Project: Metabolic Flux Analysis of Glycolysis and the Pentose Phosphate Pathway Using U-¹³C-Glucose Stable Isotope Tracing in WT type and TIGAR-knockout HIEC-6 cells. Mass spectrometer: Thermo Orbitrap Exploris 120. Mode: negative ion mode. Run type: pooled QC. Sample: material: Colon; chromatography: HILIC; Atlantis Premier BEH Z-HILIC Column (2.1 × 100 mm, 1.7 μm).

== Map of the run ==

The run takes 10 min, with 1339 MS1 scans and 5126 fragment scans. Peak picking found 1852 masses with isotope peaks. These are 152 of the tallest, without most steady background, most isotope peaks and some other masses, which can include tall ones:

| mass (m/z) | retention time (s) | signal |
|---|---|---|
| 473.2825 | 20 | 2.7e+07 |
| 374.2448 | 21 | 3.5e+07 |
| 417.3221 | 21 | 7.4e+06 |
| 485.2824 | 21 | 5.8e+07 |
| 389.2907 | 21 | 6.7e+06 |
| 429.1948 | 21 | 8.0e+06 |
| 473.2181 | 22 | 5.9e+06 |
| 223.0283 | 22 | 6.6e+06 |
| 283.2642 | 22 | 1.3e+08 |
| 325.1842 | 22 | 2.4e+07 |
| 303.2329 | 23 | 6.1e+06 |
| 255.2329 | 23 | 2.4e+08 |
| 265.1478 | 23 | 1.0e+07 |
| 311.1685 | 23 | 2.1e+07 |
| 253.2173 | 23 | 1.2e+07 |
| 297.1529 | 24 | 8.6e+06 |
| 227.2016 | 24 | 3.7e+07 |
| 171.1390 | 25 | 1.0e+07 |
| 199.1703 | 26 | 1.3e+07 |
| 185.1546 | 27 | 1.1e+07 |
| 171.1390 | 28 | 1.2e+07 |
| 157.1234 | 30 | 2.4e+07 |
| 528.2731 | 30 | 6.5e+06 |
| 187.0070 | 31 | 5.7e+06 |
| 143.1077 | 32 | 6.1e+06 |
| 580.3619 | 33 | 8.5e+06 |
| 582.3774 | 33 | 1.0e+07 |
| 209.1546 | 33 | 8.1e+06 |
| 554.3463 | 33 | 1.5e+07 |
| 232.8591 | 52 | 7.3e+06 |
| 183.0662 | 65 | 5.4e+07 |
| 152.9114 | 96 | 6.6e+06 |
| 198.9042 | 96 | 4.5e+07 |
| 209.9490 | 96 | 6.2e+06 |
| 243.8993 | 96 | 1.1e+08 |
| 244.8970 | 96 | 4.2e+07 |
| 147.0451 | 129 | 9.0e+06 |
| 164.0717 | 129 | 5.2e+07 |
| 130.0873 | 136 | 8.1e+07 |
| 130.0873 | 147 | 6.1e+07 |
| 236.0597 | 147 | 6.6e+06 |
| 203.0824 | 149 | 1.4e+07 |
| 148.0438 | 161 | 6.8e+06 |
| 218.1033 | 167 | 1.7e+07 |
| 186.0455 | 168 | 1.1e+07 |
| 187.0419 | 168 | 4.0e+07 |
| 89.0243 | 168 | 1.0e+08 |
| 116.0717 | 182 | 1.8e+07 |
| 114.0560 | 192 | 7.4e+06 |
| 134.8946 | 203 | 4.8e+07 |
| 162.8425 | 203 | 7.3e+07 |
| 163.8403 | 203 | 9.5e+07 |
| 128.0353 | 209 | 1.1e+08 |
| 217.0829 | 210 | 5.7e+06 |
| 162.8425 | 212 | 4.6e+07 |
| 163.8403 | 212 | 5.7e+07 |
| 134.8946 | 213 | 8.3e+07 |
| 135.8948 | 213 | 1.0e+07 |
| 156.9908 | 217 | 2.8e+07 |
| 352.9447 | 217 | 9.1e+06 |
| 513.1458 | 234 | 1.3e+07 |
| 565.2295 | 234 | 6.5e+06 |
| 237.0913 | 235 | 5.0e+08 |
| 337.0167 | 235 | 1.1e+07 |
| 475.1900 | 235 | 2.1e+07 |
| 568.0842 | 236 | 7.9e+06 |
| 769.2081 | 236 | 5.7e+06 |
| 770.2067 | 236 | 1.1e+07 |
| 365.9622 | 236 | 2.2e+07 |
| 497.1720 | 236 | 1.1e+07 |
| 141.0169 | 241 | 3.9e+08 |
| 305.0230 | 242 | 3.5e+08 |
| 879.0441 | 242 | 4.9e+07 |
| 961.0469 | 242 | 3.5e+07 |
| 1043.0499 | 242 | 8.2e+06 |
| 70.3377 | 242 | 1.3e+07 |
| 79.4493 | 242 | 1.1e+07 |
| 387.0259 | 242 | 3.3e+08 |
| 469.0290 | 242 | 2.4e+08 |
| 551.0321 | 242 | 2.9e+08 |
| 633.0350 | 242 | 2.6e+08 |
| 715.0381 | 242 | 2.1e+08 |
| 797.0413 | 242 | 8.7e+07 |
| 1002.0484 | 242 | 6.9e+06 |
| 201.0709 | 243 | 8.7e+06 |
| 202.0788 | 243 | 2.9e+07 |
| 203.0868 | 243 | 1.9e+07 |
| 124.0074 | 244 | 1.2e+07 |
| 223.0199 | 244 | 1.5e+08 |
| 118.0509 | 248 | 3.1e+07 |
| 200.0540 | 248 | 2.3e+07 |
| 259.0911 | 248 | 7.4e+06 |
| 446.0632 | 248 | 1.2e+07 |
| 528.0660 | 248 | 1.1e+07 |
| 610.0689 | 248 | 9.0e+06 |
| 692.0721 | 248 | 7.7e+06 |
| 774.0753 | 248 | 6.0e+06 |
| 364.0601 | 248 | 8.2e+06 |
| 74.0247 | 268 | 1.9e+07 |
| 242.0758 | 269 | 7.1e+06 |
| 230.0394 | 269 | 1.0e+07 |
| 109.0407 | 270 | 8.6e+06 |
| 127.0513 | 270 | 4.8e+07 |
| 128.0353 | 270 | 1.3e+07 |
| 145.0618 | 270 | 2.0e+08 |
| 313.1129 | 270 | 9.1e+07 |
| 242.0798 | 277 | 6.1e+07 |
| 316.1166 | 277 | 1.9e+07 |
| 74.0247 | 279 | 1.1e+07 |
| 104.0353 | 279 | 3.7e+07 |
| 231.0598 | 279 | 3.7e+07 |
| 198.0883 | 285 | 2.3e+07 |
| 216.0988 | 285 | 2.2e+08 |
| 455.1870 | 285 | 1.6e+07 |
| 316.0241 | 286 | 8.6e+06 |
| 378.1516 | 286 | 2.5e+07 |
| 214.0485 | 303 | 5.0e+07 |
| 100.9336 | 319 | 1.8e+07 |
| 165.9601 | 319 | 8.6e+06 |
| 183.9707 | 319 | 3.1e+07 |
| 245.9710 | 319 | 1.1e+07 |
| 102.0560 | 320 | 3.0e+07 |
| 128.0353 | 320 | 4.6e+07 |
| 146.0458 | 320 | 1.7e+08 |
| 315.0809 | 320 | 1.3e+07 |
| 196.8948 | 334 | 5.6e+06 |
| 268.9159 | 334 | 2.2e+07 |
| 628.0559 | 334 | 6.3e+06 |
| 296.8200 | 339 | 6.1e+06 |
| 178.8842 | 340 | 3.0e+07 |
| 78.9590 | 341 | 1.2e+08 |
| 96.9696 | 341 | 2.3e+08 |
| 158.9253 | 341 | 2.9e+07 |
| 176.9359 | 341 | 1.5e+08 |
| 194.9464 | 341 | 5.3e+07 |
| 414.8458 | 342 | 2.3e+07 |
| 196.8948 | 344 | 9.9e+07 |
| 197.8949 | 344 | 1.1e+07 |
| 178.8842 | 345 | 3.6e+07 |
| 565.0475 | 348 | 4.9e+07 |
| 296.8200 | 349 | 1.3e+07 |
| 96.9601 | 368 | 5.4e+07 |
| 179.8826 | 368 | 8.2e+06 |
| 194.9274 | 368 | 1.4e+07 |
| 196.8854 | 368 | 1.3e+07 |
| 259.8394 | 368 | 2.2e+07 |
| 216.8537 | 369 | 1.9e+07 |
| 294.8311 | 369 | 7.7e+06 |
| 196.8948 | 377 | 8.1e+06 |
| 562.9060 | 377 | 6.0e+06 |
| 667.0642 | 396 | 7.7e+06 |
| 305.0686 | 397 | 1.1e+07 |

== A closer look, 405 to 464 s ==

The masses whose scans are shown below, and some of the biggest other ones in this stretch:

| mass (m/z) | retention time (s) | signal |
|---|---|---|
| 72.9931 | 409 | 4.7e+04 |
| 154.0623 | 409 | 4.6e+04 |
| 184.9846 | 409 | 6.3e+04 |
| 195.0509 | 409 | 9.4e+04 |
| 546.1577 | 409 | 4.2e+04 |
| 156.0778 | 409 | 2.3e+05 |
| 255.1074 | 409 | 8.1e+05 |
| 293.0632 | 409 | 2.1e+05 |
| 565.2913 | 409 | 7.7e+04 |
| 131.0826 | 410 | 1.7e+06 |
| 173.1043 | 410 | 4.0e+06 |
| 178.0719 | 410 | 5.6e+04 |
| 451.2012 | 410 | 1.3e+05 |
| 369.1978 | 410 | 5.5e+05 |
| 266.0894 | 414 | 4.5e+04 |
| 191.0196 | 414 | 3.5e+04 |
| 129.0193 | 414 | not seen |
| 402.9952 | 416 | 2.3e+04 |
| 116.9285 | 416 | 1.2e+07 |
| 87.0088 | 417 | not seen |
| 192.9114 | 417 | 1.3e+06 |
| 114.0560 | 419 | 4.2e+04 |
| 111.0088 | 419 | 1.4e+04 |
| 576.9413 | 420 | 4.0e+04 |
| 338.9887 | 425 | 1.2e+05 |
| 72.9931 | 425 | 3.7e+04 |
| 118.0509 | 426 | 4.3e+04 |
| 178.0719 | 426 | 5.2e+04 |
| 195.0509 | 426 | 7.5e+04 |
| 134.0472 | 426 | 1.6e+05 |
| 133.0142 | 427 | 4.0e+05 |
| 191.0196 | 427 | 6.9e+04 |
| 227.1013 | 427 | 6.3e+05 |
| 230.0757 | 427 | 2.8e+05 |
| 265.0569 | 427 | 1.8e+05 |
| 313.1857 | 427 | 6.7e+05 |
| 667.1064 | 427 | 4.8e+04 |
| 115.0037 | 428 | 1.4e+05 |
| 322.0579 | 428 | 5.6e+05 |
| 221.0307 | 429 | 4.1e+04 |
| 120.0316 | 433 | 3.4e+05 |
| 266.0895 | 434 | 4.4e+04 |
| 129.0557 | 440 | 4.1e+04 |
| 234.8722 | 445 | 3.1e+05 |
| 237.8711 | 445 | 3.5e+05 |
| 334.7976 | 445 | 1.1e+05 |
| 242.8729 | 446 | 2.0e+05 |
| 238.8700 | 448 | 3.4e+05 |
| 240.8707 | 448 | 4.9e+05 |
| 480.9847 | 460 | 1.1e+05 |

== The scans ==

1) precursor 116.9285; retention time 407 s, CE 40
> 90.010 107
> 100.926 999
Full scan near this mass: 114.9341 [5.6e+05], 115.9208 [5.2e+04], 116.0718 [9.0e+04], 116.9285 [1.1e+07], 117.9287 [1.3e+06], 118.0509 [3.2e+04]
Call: Likely inorganic or metal-containing ion. This scan alone may not settle the call. Confidence 0.78.

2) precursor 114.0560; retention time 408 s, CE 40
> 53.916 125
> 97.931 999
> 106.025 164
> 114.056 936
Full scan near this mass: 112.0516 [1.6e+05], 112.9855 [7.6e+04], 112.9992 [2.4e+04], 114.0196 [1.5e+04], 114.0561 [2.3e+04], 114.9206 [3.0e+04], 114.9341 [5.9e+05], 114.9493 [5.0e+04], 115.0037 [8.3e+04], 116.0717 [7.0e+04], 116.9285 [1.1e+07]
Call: Tentative composition C5H8NO2-. Some main peaks are unassigned, so the spectrum may be mixed.

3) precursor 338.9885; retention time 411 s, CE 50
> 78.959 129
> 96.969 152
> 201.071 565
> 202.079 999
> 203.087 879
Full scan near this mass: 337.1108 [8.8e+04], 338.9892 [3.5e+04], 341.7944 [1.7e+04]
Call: Tentative composition C6H13O12P2-. Some main peaks are unassigned, so the spectrum may be mixed.

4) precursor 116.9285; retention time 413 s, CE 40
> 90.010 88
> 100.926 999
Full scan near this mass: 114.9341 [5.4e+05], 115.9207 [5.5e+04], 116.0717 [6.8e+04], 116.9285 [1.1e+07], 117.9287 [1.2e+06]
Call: Likely inorganic or metal-containing ion. This scan alone may not settle the call. Confidence 0.78.

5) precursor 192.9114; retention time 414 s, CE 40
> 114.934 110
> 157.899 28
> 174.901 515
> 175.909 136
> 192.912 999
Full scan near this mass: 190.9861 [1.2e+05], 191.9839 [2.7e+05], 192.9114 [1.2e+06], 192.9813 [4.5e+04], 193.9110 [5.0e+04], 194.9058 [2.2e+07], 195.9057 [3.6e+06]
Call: Likely inorganic or metal-containing ion. Confidence 0.80.

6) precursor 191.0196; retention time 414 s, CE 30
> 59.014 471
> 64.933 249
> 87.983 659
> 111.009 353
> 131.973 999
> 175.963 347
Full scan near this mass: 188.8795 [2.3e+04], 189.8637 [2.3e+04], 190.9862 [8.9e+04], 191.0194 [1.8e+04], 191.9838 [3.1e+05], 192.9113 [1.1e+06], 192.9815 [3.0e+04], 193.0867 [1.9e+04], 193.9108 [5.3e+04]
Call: The ion is C6H7O7-. Some main peaks are unassigned, so the spectrum may be mixed. The spectrum may be mixed.

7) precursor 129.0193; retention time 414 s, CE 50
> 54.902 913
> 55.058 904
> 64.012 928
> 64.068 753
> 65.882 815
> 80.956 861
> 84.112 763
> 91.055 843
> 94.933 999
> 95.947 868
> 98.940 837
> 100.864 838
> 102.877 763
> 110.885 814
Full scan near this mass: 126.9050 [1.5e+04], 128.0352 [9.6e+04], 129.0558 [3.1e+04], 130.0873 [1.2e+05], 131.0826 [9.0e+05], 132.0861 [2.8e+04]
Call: Tentative composition C5H5O4-. Some main peaks are unassigned, so the spectrum may be mixed.

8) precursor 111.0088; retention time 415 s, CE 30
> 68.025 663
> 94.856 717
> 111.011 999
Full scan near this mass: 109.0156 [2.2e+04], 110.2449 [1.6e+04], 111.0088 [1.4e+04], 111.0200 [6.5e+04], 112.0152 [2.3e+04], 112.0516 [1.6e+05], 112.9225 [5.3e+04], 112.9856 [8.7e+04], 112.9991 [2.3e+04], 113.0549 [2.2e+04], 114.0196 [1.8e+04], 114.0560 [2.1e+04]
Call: Tentative composition C5H3O3-. Another ion of the same compound would help confirm this. The spectrum may be mixed.

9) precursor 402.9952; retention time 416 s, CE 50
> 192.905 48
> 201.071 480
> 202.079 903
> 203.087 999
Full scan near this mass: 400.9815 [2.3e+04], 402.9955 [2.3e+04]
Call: The ion is C9H13N2O12P2-. This scan alone may not settle the call. Some main peaks are unassigned, so the spectrum may be mixed.

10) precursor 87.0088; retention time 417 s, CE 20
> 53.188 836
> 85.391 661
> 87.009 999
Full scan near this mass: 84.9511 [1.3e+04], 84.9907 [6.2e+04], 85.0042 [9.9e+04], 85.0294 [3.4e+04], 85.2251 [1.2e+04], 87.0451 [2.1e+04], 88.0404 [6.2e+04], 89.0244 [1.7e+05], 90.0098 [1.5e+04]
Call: Tentative composition C3H3O3-. May be an in-source fragment.

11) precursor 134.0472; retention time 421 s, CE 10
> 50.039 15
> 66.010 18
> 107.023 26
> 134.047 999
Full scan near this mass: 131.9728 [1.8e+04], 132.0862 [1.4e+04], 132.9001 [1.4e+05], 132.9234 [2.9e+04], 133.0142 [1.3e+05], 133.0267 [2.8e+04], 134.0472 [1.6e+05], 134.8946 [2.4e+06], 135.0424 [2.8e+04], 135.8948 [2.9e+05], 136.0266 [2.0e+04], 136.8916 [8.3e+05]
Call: The ion is C5H4N5-. Confidence 1.00.

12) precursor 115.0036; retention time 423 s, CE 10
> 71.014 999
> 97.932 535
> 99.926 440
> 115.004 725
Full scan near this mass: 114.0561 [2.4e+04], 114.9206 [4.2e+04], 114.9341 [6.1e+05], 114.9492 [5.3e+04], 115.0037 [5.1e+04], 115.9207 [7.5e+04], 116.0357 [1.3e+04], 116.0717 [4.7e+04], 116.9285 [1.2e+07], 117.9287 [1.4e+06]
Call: C4H3O4-; most likely C4H4O4 as [M-H]-. No structure assigned. Confidence 0.95.
Chance of each structure for C4H4O4 [M-H]-:
  Fumaric acid, O=C(O)C=CC(=O)O: 29%
  2-formyl-3-hydroxyprop-2-enoic acid, O=CC(=CO)C(=O)O: 6%
  3-hydroxy-4-oxobut-2-enoic acid, O=CC(O)=CC(=O)O: 4%
  2-methylidenepropanedioic acid, C=C(C(=O)O)C(=O)O: 3%
  other: 58%
Assigned peaks:
  115.004 C4H3O4- precursor
  71.014 C3H3O2- loss of CO2

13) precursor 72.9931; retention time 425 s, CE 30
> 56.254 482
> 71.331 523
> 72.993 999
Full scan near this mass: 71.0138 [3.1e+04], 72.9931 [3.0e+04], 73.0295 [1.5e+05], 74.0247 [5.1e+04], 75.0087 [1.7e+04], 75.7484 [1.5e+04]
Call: The ion is C2HO3-. Another ion of the same compound would help confirm this. The spectrum may be mixed.

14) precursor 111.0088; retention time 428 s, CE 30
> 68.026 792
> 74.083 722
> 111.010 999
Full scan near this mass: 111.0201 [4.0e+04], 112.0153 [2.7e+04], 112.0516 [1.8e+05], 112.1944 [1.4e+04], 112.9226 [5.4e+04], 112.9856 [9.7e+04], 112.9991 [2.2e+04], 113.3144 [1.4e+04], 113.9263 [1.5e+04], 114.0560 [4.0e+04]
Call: Tentative composition C5H3O3-. May be an in-source fragment.

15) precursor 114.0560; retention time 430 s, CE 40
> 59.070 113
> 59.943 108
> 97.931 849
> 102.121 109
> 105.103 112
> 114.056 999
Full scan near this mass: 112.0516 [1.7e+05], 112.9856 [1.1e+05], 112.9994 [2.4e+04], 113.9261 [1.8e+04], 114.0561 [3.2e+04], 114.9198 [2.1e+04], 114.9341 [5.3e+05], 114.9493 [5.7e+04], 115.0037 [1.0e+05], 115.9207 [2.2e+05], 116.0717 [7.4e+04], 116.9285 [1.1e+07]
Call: Tentative composition C5H8NO2-.

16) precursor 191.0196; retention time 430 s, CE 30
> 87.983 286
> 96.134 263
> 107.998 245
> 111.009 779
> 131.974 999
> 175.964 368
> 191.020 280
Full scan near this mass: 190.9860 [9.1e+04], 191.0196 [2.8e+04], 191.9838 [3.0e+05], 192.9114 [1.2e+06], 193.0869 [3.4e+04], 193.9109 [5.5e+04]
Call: The ion is C6H7O7-. Some main peaks are unassigned, so the spectrum may be mixed. The spectrum may be mixed.

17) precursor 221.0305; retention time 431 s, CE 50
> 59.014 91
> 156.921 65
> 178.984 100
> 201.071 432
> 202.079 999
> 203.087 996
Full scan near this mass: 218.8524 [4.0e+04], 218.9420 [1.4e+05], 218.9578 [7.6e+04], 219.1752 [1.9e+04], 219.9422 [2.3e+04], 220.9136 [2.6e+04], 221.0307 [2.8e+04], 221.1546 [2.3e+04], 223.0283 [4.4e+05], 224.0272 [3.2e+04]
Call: Small ions: 59.014 C2H3O2-. Formula: undetermined. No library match. The spectrum may be mixed.

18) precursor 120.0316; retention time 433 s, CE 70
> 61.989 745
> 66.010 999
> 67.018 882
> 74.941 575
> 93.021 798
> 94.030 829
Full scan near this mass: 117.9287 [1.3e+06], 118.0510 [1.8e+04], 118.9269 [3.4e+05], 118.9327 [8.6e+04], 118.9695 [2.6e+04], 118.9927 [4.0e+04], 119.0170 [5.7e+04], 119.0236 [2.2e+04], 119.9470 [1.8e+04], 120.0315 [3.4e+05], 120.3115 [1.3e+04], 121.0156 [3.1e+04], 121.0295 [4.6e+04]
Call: The ion is C4H2N5-. Confidence 0.93.

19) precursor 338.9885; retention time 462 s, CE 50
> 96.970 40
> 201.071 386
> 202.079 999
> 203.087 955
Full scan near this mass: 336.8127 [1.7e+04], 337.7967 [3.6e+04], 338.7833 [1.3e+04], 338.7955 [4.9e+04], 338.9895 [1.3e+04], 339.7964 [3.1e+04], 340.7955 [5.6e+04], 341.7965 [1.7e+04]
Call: Tentative composition C6H13O12P2-. Some main peaks are unassigned, so the spectrum may be mixed. The spectrum may be mixed.

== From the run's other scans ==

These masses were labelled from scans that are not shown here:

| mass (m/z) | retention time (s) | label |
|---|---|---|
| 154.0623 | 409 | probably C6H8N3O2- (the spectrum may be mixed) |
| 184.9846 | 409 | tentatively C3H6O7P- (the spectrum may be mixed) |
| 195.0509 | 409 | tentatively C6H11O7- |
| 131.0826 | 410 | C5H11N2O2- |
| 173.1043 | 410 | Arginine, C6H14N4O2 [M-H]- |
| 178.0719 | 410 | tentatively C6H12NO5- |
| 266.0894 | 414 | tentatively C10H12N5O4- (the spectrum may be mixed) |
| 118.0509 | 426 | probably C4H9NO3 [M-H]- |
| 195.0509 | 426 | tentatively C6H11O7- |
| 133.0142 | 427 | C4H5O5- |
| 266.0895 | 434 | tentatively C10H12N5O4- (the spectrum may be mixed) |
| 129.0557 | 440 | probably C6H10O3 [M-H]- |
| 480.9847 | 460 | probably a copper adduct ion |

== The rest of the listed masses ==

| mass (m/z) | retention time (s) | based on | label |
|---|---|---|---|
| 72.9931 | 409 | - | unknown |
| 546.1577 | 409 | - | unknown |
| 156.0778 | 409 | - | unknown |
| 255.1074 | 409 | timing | probably [M-H+CH3COONa]- of the molecule that gives 173.1043 (Arginine) |
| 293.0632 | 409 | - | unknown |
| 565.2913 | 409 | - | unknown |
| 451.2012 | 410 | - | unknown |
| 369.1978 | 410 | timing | probably [2M+Na-2H]- of the molecule that gives 173.1043 (Arginine) |
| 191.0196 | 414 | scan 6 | probably C6H7O7- (the spectrum may be mixed) |
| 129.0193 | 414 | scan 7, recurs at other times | tentatively C5H5O4- (the spectrum may be mixed) (not in the survey scan, so doubtful) (perhaps background, or a peak's tail) |
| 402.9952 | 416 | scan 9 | probably C9H13N2O12P2- (the spectrum may be mixed) |
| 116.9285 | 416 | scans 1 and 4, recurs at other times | probably an inorganic or metal-containing ion (perhaps background, or a peak's tail) |
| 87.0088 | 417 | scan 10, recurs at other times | tentatively C3H3O3- (not in the survey scan, so doubtful) (perhaps background, or a peak's tail) |
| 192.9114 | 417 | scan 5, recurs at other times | probably an inorganic or metal-containing ion (perhaps background, or a peak's tail) |
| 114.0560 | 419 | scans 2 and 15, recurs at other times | tentatively C5H8NO2- (the spectrum may be mixed) (perhaps background, or a peak's tail) |
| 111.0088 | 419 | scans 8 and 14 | tentatively C5H3O3- (the spectrum may be mixed) |
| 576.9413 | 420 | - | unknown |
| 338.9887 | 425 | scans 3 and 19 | tentatively C6H13O12P2- (the spectrum may be mixed) |
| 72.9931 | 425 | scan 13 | probably C2HO3- (the spectrum may be mixed) |
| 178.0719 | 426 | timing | probably [M+CH3COO]- of the molecule that gives 118.0509 (C4H9NO3) |
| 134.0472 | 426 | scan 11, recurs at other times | C5H4N5- (perhaps background, or a peak's tail) |
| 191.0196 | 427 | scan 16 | probably C6H7O7- (the spectrum may be mixed) |
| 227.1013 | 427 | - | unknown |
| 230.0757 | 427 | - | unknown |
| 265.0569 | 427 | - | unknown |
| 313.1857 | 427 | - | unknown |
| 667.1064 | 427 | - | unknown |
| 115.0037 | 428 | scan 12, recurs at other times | probably C4H4O4 [M-H]- (perhaps background, or a peak's tail) |
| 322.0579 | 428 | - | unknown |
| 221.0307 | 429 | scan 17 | unknown |
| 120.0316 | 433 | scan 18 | C4H2N5- |
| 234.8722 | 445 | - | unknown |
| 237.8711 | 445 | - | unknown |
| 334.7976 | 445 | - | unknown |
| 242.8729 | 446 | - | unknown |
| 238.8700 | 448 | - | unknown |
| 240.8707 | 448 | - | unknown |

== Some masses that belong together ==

- At 410 s, 3 masses probably come from one molecule, Arginine (C6H14N4O2): 173.1043 [M-H]-, 255.1074 [M-H+CH3COONa]- and 369.1978 [2M+Na-2H]-.
- At 426 s, 2 masses probably come from one molecule, C4H9NO3: 118.0509 [M-H]- and 178.0719 [M+CH3COO]-.